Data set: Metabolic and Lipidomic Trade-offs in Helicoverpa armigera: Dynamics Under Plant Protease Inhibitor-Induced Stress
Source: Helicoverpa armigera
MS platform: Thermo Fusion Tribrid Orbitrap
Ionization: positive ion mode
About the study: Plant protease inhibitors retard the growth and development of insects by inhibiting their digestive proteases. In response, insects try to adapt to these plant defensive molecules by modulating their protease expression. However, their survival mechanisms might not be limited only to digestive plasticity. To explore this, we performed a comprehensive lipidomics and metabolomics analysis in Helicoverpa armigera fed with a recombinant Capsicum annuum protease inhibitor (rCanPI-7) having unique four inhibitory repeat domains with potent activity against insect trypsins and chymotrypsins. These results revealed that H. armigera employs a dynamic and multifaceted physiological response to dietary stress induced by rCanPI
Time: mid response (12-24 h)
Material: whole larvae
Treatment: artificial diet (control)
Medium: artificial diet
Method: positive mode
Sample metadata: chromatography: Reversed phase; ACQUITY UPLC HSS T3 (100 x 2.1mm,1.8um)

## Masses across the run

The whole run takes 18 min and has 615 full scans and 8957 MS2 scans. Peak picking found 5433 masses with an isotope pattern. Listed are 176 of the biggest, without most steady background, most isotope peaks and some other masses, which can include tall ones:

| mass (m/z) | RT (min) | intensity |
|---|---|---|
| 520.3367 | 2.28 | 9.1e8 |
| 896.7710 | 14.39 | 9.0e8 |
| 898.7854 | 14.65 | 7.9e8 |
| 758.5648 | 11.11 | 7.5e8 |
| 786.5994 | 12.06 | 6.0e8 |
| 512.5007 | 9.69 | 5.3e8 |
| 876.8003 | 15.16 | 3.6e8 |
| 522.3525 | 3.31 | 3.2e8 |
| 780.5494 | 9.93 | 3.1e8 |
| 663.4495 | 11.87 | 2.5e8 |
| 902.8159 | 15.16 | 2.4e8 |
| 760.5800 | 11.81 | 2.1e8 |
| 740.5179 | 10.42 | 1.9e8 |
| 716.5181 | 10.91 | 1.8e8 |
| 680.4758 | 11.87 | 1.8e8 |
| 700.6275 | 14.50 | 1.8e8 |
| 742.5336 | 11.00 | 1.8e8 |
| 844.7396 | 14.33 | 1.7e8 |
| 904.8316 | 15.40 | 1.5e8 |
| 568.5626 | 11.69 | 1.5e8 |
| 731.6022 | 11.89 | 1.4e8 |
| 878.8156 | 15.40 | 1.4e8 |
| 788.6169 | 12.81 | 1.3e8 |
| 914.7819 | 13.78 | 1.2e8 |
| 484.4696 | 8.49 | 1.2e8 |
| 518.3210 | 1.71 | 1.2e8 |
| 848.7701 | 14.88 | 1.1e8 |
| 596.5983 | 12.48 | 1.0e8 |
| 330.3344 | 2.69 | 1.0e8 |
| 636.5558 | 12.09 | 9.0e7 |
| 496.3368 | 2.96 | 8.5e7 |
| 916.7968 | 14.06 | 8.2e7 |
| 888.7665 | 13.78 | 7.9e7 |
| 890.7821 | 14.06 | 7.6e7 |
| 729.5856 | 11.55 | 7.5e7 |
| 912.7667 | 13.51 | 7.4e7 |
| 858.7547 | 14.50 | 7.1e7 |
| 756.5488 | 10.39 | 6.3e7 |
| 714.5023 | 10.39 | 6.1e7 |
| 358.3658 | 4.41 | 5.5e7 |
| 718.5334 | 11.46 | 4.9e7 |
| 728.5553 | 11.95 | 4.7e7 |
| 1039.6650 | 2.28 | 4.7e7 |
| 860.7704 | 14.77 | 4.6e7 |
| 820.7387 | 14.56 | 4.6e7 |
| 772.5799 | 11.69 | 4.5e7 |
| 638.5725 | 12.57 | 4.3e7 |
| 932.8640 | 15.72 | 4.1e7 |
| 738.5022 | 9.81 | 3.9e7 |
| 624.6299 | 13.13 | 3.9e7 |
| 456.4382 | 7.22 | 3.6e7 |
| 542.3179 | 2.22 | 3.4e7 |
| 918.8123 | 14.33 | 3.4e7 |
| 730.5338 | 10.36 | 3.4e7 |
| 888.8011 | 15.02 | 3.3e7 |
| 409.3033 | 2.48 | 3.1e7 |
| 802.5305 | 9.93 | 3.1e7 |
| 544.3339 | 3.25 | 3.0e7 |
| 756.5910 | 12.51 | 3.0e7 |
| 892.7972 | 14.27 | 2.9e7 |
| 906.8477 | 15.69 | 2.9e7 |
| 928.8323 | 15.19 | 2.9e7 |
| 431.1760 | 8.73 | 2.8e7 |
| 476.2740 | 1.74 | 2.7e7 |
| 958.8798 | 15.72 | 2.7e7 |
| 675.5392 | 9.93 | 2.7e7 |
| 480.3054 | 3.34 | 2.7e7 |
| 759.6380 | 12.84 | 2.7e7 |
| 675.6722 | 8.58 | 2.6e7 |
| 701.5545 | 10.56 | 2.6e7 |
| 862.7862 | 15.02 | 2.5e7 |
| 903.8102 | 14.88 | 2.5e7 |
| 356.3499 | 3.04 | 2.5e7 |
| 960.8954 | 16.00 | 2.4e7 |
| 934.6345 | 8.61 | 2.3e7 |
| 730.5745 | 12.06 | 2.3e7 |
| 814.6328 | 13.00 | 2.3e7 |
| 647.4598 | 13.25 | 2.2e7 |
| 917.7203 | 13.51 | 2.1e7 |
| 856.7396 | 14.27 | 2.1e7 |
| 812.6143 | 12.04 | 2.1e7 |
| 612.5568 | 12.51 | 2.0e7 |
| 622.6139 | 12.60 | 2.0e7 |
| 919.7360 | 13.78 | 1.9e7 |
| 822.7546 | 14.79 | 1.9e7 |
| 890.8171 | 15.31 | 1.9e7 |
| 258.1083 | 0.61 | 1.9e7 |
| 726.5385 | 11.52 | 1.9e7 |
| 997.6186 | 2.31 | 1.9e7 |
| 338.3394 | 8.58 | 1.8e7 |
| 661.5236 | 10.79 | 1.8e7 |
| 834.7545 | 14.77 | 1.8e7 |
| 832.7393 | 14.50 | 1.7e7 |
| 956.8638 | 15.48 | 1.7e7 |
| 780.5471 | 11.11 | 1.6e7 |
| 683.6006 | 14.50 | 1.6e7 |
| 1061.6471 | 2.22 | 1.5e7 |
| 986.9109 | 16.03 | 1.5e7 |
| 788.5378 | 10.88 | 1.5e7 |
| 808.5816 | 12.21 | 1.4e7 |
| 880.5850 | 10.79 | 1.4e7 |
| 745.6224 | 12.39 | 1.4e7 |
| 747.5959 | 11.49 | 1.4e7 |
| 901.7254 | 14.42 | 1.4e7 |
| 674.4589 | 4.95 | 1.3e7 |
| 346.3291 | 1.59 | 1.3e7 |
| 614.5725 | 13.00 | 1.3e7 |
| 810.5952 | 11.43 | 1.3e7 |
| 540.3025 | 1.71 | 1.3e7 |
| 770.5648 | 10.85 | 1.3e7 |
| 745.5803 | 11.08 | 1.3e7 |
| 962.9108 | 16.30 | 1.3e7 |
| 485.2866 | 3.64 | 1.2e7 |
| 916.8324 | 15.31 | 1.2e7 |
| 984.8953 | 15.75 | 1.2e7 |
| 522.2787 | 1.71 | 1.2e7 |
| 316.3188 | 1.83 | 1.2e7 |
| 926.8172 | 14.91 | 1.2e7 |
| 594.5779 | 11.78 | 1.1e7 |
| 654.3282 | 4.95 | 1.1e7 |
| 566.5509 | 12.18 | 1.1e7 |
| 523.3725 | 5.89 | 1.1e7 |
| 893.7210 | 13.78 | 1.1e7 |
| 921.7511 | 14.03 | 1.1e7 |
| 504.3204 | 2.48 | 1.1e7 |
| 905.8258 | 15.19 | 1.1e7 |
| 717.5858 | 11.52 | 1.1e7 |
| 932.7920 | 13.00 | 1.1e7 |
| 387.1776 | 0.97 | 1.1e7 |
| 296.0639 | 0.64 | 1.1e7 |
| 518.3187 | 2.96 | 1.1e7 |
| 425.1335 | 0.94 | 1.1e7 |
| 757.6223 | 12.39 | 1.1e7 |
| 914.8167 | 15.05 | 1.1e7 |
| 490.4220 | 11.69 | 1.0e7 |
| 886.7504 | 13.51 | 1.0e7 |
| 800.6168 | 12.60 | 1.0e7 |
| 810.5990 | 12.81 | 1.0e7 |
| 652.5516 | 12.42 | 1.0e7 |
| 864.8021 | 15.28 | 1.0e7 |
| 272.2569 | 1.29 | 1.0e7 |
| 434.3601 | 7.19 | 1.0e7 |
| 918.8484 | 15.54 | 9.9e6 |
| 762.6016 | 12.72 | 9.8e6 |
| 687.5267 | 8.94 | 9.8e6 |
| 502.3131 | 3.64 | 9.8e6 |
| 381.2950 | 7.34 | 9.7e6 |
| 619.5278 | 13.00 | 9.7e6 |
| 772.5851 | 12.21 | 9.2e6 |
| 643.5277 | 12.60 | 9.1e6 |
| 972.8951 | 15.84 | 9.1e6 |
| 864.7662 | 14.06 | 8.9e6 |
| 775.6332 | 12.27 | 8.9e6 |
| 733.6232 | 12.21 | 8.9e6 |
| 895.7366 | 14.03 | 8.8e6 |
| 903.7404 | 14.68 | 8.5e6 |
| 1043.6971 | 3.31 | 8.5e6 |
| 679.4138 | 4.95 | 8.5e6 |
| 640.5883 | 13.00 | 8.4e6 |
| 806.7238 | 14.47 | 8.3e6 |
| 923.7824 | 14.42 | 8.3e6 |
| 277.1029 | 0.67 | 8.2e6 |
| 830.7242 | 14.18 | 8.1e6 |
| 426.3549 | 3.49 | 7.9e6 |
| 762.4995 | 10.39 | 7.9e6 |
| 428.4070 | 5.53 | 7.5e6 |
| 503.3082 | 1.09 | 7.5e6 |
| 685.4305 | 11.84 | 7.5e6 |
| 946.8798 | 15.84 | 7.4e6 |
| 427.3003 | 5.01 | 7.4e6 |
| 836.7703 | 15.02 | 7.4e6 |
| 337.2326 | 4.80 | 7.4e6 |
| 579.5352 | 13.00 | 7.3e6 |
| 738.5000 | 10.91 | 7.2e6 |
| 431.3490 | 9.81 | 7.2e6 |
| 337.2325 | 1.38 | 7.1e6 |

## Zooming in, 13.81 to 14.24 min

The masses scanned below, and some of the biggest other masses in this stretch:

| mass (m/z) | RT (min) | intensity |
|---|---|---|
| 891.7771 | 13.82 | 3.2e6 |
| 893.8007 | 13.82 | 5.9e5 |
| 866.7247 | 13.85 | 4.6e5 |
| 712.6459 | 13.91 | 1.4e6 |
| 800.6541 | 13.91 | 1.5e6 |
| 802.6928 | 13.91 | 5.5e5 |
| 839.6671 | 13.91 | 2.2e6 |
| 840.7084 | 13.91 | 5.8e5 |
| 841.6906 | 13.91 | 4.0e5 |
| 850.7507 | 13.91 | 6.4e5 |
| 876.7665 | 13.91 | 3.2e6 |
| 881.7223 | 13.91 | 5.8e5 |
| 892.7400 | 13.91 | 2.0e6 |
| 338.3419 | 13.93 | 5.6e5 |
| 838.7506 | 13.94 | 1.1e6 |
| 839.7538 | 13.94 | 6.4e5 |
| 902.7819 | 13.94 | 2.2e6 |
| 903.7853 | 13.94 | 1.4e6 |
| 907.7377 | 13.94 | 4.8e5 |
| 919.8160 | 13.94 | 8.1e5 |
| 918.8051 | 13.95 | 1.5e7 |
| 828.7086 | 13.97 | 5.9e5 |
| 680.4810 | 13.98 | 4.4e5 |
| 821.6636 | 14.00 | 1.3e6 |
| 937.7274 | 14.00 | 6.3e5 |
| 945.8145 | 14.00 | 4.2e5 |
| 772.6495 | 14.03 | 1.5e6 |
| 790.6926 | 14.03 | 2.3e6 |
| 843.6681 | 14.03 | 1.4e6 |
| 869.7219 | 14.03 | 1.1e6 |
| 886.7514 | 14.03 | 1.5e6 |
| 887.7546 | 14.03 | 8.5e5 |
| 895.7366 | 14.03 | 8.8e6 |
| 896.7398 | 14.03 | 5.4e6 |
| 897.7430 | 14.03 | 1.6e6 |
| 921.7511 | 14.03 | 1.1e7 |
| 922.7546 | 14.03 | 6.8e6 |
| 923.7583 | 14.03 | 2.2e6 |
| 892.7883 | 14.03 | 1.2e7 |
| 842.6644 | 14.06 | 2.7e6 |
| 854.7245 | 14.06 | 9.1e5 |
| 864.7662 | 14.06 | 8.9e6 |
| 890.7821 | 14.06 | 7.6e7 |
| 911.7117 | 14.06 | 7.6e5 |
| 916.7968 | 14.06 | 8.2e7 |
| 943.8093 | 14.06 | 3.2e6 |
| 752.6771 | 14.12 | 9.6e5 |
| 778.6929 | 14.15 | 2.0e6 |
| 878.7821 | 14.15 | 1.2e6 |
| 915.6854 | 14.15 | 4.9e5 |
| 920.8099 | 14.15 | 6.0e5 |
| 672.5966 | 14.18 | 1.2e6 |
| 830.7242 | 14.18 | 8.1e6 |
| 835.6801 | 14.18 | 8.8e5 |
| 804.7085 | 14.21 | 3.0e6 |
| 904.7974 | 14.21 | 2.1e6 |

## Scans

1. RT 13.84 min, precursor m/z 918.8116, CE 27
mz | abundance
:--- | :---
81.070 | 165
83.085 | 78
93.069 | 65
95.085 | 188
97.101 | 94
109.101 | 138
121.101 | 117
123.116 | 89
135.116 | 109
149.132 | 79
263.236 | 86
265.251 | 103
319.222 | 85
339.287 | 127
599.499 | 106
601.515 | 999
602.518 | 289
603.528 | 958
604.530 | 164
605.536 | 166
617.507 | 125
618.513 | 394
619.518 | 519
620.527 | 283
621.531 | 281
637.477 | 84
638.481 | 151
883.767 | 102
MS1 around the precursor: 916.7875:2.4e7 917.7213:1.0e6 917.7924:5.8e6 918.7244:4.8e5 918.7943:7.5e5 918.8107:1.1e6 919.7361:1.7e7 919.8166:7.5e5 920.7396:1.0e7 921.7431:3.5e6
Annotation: Best ion formula, uncertain: C57H108NO7+. The spectrum may be mixed.
Annotated peaks: 81.070: C6H9+; 83.085: C6H11+; 93.069: C7H9+; 95.085: C7H11+; 97.101: C7H13+; 109.101: C8H13+; 121.101: C9H13+; 123.116: C9H15+; 135.116: C10H15+; 149.132: C11H17+; 263.236: C18H31O+; 265.251: C18H33O+; 319.222: C20H31O3+; 339.287: C21H39O3+; 601.515: C39H69O4+; 603.528: C39H71O4+; 605.536: C35H73O7+; 617.507: C39H69O5+; 618.513: C38H68NO5+; 620.527: C38H70NO5+; 883.767: C57H103O6+ loss of H2O + NH3

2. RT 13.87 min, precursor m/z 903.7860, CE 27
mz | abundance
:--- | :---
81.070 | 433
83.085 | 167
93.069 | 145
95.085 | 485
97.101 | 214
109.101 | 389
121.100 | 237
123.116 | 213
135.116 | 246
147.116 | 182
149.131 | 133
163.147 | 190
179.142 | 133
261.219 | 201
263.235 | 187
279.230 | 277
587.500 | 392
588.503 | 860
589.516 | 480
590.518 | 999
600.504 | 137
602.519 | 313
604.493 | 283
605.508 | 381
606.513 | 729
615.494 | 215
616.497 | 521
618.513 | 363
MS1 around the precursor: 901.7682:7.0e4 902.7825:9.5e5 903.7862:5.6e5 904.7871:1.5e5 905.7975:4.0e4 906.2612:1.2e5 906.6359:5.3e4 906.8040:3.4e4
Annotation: Best ion formula, uncertain: C55H103N2O7+. This ion alone may not settle the call.
Annotated peaks: 81.070: C6H9+; 83.085: C6H11+; 93.069: C7H9+; 95.085: C7H11+; 97.101: C7H13+; 109.101: C8H13+; 121.100: C9H13+; 123.116: C9H15+; 135.116: C10H15+; 147.116: C11H15+; 149.131: C11H17+; 163.147: C12H19+; 179.142: C12H19O+; 261.219: C18H29O+; 279.230: C18H31O2+; 604.493: C37H66NO5+

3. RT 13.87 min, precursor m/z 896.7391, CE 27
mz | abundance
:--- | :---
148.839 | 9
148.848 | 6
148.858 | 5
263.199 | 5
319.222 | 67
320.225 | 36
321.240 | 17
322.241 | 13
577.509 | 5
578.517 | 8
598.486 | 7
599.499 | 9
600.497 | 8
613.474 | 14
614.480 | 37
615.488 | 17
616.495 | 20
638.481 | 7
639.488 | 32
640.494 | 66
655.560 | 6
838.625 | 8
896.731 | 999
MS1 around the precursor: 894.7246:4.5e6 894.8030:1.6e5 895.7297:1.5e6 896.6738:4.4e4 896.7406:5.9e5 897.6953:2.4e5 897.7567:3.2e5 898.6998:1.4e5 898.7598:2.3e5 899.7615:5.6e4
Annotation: Best ion formula, uncertain: C55H100NaO7+.

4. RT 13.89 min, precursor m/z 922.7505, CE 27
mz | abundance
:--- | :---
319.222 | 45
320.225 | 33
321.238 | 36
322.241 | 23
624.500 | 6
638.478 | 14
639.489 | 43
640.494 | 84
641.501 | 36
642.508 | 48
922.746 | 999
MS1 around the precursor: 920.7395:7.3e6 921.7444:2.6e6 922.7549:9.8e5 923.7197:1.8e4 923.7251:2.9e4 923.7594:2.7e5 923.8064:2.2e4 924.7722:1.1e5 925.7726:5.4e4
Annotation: Best ion formula, uncertain: C57H102NaO7+.

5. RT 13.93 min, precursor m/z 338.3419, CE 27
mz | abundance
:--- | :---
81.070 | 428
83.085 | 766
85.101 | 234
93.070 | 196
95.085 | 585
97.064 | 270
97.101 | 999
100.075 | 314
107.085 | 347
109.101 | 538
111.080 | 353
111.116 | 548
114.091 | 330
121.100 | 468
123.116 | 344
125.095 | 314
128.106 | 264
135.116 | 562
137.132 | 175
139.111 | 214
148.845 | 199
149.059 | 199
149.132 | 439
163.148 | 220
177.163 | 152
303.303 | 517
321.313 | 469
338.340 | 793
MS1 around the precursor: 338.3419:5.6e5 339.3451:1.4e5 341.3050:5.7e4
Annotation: Ion C22H44NO+, likely [M+H]+ of C22H43NO; structure open. Likely class: Fatty Acyls.
Annotated peaks: 81.070: C6H9+; 83.085: C6H11+; 85.101: C6H13+; 93.070: C7H9+; 95.085: C7H11+; 97.064: C6H9O+; 97.101: C7H13+; 100.075: C5H10NO+; 107.085: C8H11+; 109.101: C8H13+; 111.080: C7H11O+; 111.116: C8H15+; 114.091: C6H12NO+; 121.100: C9H13+; 123.116: C9H15+; 125.095: C8H13O+; 128.106: C7H14NO+; 135.116: C10H15+; 137.132: C10H17+; 139.111: C9H15O+ loss of C13H29N; 149.132: C11H17+; 163.148: C12H19+; 177.163: C13H21+; 303.303: C22H39+ loss of H2O + NH3; 321.313: C22H41O+ loss of NH3; 338.340: precursor

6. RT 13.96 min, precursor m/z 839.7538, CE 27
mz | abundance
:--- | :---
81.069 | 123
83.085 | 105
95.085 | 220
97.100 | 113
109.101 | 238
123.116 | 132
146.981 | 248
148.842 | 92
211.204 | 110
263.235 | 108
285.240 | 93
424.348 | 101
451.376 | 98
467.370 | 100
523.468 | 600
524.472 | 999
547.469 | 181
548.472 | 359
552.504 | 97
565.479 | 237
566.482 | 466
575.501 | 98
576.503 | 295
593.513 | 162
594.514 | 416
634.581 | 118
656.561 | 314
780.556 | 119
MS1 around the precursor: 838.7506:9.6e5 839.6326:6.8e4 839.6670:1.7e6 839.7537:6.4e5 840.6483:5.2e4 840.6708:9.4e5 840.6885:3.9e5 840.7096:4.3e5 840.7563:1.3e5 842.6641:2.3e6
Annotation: Best ion formula, uncertain: C51H100NO7+. Likely class: Glycerolipids. The selected precursor is its M+1 isotope peak. The spectrum may be mixed.

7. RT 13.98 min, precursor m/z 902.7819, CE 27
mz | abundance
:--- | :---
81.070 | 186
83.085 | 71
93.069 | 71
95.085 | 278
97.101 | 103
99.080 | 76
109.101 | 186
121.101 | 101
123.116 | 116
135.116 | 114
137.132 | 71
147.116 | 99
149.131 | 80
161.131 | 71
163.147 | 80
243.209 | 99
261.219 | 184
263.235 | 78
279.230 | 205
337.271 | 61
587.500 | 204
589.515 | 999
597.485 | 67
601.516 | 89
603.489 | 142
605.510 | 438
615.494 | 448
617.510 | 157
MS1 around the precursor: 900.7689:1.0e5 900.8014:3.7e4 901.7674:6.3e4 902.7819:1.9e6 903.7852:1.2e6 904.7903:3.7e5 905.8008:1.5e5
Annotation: Best ion formula, uncertain: C56H104NO7+.
Annotated peaks: 81.070: C6H9+; 83.085: C6H11+; 93.069: C7H9+; 95.085: C7H11+; 97.101: C7H13+; 99.080: C6H11O+; 109.101: C8H13+; 121.101: C9H13+; 123.116: C9H15+; 135.116: C10H15+; 137.132: C10H17+; 147.116: C11H15+; 149.131: C11H17+; 161.131: C12H17+; 163.147: C12H19+; 243.209: C18H27+; 261.219: C18H29O+; 263.235: C18H31O+; 279.230: C18H31O2+; 337.271: C21H37O3+; 587.500: C38H67O4+; 589.515: C38H69O4+; 601.516: C39H69O4+; 603.489: C38H67O5+; 605.510: C38H69O5+; 615.494: C39H67O5+; 617.510: C39H69O5+

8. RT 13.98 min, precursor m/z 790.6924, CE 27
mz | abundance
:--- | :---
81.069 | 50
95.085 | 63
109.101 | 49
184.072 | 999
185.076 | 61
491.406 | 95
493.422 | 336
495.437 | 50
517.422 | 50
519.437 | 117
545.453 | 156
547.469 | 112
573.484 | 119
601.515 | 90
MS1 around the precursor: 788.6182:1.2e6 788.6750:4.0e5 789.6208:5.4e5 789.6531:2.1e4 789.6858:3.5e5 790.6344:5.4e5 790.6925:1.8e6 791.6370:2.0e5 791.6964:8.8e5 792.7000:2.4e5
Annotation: Lipid: TG 46:3 (C49H88O6, [M+NH4]+).
Annotated peaks: 81.069: C6H9+; 95.085: C7H11+; 109.101: C8H13+; 491.406: C31H55O4+; 493.422: C31H57O4+; 495.437: C31H59O4+; 517.422: C33H57O4+; 519.437: C33H59O4+; 545.453: C35H61O4+; 547.469: C35H63O4+; 573.484: C37H65O4+; 601.515: C39H69O4+ loss of C10H23NO2

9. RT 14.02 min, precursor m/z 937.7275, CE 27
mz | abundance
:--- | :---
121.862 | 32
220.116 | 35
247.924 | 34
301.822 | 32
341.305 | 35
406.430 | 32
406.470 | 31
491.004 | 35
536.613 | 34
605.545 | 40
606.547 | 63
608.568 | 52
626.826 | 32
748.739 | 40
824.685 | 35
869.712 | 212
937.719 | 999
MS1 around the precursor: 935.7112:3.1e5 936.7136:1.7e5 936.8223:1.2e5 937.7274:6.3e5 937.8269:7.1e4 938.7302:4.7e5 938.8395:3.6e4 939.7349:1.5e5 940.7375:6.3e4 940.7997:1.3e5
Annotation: Best ion formula, uncertain: C57H102KO7+. This ion alone may not settle the call.

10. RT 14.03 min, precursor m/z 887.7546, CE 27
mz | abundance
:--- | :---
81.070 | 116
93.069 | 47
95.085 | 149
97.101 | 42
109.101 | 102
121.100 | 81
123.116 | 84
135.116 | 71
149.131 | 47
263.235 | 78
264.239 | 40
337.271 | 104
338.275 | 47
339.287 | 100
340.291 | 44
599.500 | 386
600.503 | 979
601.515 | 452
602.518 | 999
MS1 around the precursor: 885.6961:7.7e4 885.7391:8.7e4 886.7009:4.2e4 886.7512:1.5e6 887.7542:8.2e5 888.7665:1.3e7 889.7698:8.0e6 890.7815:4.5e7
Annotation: Best ion formula, uncertain: C55H100NO7+.

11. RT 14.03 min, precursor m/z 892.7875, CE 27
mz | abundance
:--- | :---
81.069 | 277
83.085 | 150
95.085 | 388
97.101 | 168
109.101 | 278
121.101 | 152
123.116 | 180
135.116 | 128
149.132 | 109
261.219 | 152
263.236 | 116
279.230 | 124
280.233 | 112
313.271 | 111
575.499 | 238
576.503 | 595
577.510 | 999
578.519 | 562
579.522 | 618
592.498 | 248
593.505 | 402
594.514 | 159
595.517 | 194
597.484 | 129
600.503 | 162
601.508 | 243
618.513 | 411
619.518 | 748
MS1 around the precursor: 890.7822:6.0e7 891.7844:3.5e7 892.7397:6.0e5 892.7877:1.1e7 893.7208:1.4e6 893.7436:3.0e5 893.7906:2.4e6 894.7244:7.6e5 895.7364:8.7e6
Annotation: Best ion formula, uncertain: C55H104NO7+. The selected precursor is its M+2 isotope peak.

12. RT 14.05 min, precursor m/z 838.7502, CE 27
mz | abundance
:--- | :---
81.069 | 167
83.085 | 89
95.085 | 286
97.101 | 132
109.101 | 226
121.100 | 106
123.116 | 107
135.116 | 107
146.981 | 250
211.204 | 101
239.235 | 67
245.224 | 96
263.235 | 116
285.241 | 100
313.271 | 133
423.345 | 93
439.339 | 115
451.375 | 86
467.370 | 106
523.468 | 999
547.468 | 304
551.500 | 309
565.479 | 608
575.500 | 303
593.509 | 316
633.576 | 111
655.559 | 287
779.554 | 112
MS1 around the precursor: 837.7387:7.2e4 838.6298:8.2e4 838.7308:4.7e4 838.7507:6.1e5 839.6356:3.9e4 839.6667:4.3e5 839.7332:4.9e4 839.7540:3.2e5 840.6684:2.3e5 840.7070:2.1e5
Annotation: Composition C51H100NO7+; not identified further.
Annotated peaks: 81.069: C6H9+; 83.085: C6H11+; 95.085: C7H11+; 97.101: C7H13+; 109.101: C8H13+; 121.100: C9H13+; 123.116: C9H15+; 135.116: C10H15+; 211.204: C14H27O+; 239.235: C16H31O+; 245.224: C18H29+; 263.235: C18H31O+; 285.241: C17H33O3+; 313.271: C19H37O3+; 423.345: C26H47O4+; 451.375: C28H51O4+; 467.370: C28H51O5+; 523.468: C33H63O4+; 551.500: C35H67O4+; 565.479: C35H65O5+; 593.509: C37H69O5+; 633.576: C41H77O4+

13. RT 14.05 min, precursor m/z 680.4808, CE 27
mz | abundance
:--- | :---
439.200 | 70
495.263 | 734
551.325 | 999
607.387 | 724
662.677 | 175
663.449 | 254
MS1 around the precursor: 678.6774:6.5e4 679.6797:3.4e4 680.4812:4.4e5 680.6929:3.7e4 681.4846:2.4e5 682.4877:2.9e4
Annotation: Likely Tris(2,4-di-tert-butylphenyl)phosphate, CC(C)(C)c1ccc(OP(=O)(Oc2ccc(C(C)(C)C)cc2C(C)(C)C)Oc2ccc(C(C)(C)C)cc2C(C)(C)C)c(C(C)(C)C)c1 or a close isomer (C42H63O4P, [M+NH4]+).
Candidates for C42H63O4P [M+NH4]+, with the chance of each: Tris(2,4-di-tert-butylphenyl)phosphate, CC(C)(C)c1ccc(OP(=O)(Oc2ccc(C(C)(C)C)cc2C(C)(C)C)Oc2ccc(C(C)(C)C)cc2C(C)(C)C)c(C(C)(C)C)c1 0.35; tris(3,5-ditert-butylphenyl) phosphate, CC(C)(C)c1cc(OP(=O)(Oc2cc(C(C)(C)C)cc(C(C)(C)C)c2)Oc2cc(C(C)(C)C)cc(C(C)(C)C)c2)cc(C(C)(C)C)c1 0.04; something else 0.61
Annotated peaks: 439.200: C26H32O4P+; 495.263: C30H40O4P+ loss of C12H27N; 551.325: C34H48O4P+ loss of C8H19N; 607.387: C38H56O4P+ loss of C4H11N; 663.449: C42H64O4P+ loss of NH3

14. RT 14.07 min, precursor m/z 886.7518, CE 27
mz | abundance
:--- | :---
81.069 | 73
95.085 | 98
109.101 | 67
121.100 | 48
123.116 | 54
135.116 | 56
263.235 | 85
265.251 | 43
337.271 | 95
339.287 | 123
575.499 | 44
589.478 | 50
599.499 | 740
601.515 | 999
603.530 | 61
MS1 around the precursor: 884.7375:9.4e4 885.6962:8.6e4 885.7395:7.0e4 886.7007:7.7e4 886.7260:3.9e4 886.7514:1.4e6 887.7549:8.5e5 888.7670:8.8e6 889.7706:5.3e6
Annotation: Best ion formula, uncertain: C55H100NO7+.
Annotated peaks: 81.069: C6H9+; 95.085: C7H11+; 109.101: C8H13+; 121.100: C9H13+; 123.116: C9H15+; 135.116: C10H15+; 263.235: C18H31O+; 265.251: C18H33O+; 337.271: C21H37O3+; 339.287: C21H39O3+; 575.499: C37H67O4+; 589.478: C37H65O5+; 599.499: C39H67O4+; 601.515: C39H69O4+; 603.530: C39H71O4+

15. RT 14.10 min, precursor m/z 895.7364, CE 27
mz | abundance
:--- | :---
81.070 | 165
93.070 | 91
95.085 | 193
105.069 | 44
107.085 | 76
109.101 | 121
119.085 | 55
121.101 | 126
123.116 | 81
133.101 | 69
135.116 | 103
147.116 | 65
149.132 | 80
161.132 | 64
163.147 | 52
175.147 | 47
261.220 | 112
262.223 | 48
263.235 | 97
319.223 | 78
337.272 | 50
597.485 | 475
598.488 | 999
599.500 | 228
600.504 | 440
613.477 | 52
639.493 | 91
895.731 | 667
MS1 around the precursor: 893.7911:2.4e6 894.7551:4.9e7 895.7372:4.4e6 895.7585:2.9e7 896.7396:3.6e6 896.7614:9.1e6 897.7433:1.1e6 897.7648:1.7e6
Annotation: Best ion formula, uncertain: C55H100NaO7+. The spectrum may be mixed.
Annotated peaks: 81.070: C6H9+; 93.070: C7H9+; 95.085: C7H11+; 105.069: C8H9+; 107.085: C8H11+; 109.101: C8H13+; 119.085: C9H11+; 121.101: C9H13+; 123.116: C9H15+; 133.101: C10H13+; 135.116: C10H15+; 147.116: C11H15+; 149.132: C11H17+; 161.132: C12H17+; 163.147: C12H19+; 175.147: C13H19+; 639.493: C39H68NaO5+; 895.731: precursor

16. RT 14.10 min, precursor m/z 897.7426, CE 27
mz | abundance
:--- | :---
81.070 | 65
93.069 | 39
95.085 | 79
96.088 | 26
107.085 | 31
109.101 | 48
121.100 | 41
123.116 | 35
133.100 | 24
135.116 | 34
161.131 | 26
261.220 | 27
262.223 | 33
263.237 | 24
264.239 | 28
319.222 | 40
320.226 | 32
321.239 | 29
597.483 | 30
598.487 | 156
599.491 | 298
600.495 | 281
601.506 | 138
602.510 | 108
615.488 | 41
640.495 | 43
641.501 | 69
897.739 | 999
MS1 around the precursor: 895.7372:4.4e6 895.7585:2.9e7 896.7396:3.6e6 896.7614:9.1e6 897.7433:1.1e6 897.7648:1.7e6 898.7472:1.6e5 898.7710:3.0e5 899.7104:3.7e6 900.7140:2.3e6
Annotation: Best ion formula, uncertain: C57H101O7+. This ion alone may not settle the call. The spectrum may be mixed.
Annotated peaks: 81.070: C6H9+; 93.069: C7H9+; 95.085: C7H11+; 107.085: C8H11+; 109.101: C8H13+; 121.100: C9H13+; 123.116: C9H15+; 133.100: C10H13+; 135.116: C10H15+; 161.131: C12H17+; 261.220: C18H29O+; 263.237: C18H31O+; 319.222: C20H31O3+; 321.239: C20H33O3+; 597.483: C39H65O4+; 599.491: C35H67O7+; 601.506: C35H69O7+; 615.488: C39H67O5+; 897.739: precursor

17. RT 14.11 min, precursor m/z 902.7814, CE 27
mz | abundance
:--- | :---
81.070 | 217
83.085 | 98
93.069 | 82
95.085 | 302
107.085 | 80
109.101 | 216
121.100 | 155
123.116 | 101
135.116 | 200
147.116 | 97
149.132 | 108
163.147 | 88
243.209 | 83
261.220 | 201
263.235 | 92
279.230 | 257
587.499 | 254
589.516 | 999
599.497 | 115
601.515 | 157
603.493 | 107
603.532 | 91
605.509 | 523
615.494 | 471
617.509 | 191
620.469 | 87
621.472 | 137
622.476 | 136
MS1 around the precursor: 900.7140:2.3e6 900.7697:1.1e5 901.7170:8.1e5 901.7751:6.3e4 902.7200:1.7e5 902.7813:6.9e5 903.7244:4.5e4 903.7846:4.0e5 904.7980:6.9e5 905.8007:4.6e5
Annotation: Best ion formula, uncertain: C56H104NO7+.
Annotated peaks: 81.070: C6H9+; 83.085: C6H11+; 93.069: C7H9+; 95.085: C7H11+; 107.085: C8H11+; 109.101: C8H13+; 121.100: C9H13+; 123.116: C9H15+; 135.116: C10H15+; 147.116: C11H15+; 149.132: C11H17+; 163.147: C12H19+; 243.209: C18H27+; 261.220: C18H29O+; 263.235: C18H31O+; 279.230: C18H31O2+; 587.499: C38H67O4+; 589.516: C38H69O4+; 599.497: C39H67O4+; 601.515: C39H69O4+; 603.493: C38H67O5+; 603.532: C39H71O4+; 605.509: C38H69O5+; 615.494: C39H67O5+; 617.509: C39H69O5+; 621.472: C37H65O7+

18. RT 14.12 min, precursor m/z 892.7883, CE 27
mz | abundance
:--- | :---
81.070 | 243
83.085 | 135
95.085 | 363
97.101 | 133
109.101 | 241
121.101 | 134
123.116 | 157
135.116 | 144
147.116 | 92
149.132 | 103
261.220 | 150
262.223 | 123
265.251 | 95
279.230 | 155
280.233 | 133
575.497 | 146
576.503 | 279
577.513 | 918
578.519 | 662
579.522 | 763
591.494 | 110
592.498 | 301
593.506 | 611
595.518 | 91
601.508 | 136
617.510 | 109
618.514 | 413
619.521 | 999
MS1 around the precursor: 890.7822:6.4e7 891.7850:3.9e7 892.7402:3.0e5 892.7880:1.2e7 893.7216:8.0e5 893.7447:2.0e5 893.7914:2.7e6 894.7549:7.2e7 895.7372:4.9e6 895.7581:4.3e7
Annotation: Composition C55H104NO7+; not identified further. The selected precursor is its M+2 isotope peak.

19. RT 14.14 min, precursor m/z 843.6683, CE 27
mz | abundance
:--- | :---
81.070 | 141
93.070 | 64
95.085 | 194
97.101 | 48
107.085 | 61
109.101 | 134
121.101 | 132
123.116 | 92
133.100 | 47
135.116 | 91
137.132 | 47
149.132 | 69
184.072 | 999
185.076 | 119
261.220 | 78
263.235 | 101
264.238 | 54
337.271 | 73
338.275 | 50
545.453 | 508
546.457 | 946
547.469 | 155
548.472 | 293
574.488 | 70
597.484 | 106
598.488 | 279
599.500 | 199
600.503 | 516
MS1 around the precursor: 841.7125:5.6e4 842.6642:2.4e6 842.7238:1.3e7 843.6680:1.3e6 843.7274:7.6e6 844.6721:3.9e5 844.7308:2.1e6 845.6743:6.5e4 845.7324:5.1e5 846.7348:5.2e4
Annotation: Likely the lipid PC 40:2 (C48H92NO8P, [M+H]+). The selected precursor is its M+1 isotope peak. The spectrum may be mixed.

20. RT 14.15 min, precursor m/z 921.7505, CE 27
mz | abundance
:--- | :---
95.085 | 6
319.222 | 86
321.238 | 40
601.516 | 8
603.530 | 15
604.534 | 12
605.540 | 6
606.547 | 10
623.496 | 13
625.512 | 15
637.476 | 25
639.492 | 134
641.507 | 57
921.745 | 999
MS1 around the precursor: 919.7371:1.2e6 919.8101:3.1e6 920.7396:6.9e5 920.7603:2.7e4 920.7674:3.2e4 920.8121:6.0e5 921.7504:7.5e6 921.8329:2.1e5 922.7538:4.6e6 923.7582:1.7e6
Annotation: Appears at about the same time as scan 9, and the two masses fit one molecule, C57H102O7, as [M+K]+ there and [M+Na]+ here. So this ion is probably C57H102NaO7+.
Annotated peaks: 95.085: C7H11+; 637.476: C39H66NaO5+; 921.745: precursor

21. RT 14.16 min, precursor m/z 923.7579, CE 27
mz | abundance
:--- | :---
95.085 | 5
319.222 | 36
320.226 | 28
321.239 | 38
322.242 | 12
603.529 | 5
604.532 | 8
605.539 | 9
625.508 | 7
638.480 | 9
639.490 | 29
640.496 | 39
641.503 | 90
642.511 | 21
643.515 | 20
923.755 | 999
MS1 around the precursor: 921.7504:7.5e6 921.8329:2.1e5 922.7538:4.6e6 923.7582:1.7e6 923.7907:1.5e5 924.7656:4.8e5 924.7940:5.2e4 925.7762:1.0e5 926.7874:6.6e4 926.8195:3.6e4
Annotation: Best ion formula, uncertain: C57H104NaO7+.
Annotated peaks: 95.085: C7H11+; 625.508: C39H70NaO4+; 639.490: C39H68NaO5+; 923.755: precursor

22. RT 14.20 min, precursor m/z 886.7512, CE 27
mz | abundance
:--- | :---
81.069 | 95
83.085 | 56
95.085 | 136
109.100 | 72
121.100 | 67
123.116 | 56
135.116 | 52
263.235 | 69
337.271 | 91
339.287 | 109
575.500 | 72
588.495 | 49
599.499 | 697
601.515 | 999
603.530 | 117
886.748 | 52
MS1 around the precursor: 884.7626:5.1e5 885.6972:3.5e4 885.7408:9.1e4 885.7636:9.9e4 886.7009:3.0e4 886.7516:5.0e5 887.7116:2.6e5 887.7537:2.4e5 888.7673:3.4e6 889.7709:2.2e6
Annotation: Composition C53H101NNaO7+; not identified further. This ion alone may not settle the call.
Annotated peaks: 81.069: C6H9+; 83.085: C6H11+; 95.085: C7H11+; 109.100: C8H13+; 121.100: C9H13+; 123.116: C9H15+; 135.116: C10H15+; 599.499: C37H68NaO4+; 886.748: precursor

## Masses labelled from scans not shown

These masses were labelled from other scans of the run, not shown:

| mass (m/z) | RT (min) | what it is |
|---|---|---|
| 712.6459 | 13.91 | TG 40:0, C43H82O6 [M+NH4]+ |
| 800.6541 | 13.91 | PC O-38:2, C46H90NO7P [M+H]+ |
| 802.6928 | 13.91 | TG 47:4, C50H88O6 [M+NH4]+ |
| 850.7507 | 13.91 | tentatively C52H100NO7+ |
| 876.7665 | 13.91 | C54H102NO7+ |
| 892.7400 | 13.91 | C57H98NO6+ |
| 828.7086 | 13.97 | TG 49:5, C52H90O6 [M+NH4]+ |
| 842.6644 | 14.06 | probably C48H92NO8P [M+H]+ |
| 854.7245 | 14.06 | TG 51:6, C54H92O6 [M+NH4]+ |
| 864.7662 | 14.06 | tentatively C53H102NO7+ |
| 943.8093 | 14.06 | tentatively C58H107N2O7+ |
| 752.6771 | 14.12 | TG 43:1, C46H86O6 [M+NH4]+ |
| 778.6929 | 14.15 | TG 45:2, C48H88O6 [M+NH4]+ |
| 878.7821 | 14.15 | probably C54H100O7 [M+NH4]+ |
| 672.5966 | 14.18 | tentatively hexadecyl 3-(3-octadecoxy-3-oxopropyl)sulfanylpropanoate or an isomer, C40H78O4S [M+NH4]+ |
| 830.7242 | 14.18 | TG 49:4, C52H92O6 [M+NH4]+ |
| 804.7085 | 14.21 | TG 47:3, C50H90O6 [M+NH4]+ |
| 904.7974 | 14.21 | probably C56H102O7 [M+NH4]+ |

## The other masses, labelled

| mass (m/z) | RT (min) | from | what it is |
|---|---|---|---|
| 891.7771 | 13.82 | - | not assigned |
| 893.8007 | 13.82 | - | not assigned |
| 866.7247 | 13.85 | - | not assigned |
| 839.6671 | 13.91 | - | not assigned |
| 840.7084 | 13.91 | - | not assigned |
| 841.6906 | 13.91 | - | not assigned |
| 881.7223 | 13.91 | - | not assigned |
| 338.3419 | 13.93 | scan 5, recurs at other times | probably C22H43NO [M+H]+ (perhaps background, or a peak's tail) |
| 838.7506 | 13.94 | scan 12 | C51H100NO7+ |
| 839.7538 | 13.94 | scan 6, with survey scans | probably an isotope peak of 838.7506 |
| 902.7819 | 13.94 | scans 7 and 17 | tentatively C56H104NO7+ |
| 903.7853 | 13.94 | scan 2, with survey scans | probably an isotope peak of 902.7819, and not the ion that its scan alone suggests |
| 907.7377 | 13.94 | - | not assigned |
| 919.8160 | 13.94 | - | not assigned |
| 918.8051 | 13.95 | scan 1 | tentatively C57H108NO7+ (the spectrum may be mixed) |
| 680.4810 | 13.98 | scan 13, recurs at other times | likely Tris(2,4-di-tert-butylphenyl)phosphate or an isomer, C42H63O4P [M+NH4]+, usually a lab contaminant (perhaps background, or a peak's tail) |
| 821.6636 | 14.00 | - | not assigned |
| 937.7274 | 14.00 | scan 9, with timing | probably [M+K]+ of the molecule that gives 921.7511 (tentatively C57H102O7) |
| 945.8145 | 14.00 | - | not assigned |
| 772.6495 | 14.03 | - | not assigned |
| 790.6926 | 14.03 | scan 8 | TG 46:3, C49H88O6 [M+NH4]+ |
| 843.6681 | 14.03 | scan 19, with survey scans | probably an isotope peak of 842.6644 |
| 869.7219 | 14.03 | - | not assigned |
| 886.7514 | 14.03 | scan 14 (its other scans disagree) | tentatively C55H100NO7+ |
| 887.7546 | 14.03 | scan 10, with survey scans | probably an isotope peak of 886.7514 |
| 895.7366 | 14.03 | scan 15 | tentatively C55H100NaO7+ (the spectrum may be mixed), which with 890.7821 and 911.7117 fits [M+Na]+ of C55H100O7 |
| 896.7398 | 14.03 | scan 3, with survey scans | probably an isotope peak of 895.7366 |
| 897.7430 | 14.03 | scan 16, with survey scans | probably an isotope peak of 895.7366, and not the ion that its scan alone suggests |
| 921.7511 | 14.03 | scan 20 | tentatively C57H102NaO7+, which with 916.7968 and 937.7274 fits [M+Na]+ of C57H102O7 |
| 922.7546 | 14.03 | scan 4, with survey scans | probably an isotope peak of 921.7511 |
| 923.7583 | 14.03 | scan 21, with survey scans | probably an isotope peak of 921.7511, and not the ion that its scan alone suggests |
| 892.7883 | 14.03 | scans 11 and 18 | perhaps an isotope peak of C55H104NO7+ |
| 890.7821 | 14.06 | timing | probably [M+NH4]+ of the molecule that gives 895.7366 (tentatively C55H100O7) |
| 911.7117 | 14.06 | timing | probably [M+K]+ of the molecule that gives 895.7366 (tentatively C55H100O7) |
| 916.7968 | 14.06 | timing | probably [M+NH4]+ of the molecule that gives 921.7511 (tentatively C57H102O7) |
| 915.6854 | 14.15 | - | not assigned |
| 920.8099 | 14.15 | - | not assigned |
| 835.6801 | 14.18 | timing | probably [M+Na]+ of the molecule that gives 830.7242 (TG 49:4) |

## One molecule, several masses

- At 14.03 min, 3 masses probably come from one molecule, C57H102O7: 921.7511 [M+Na]+, 916.7968 [M+NH4]+ and 937.7274 [M+K]+.
- At 14.03 min, 3 masses probably come from one molecule, C55H100O7: 895.7366 [M+Na]+, 890.7821 [M+NH4]+ and 911.7117 [M+K]+.
- At 14.18 min, 2 masses probably come from one molecule, TG 49:4 (C52H92O6): 830.7242 [M+NH4]+ and 835.6801 [M+Na]+.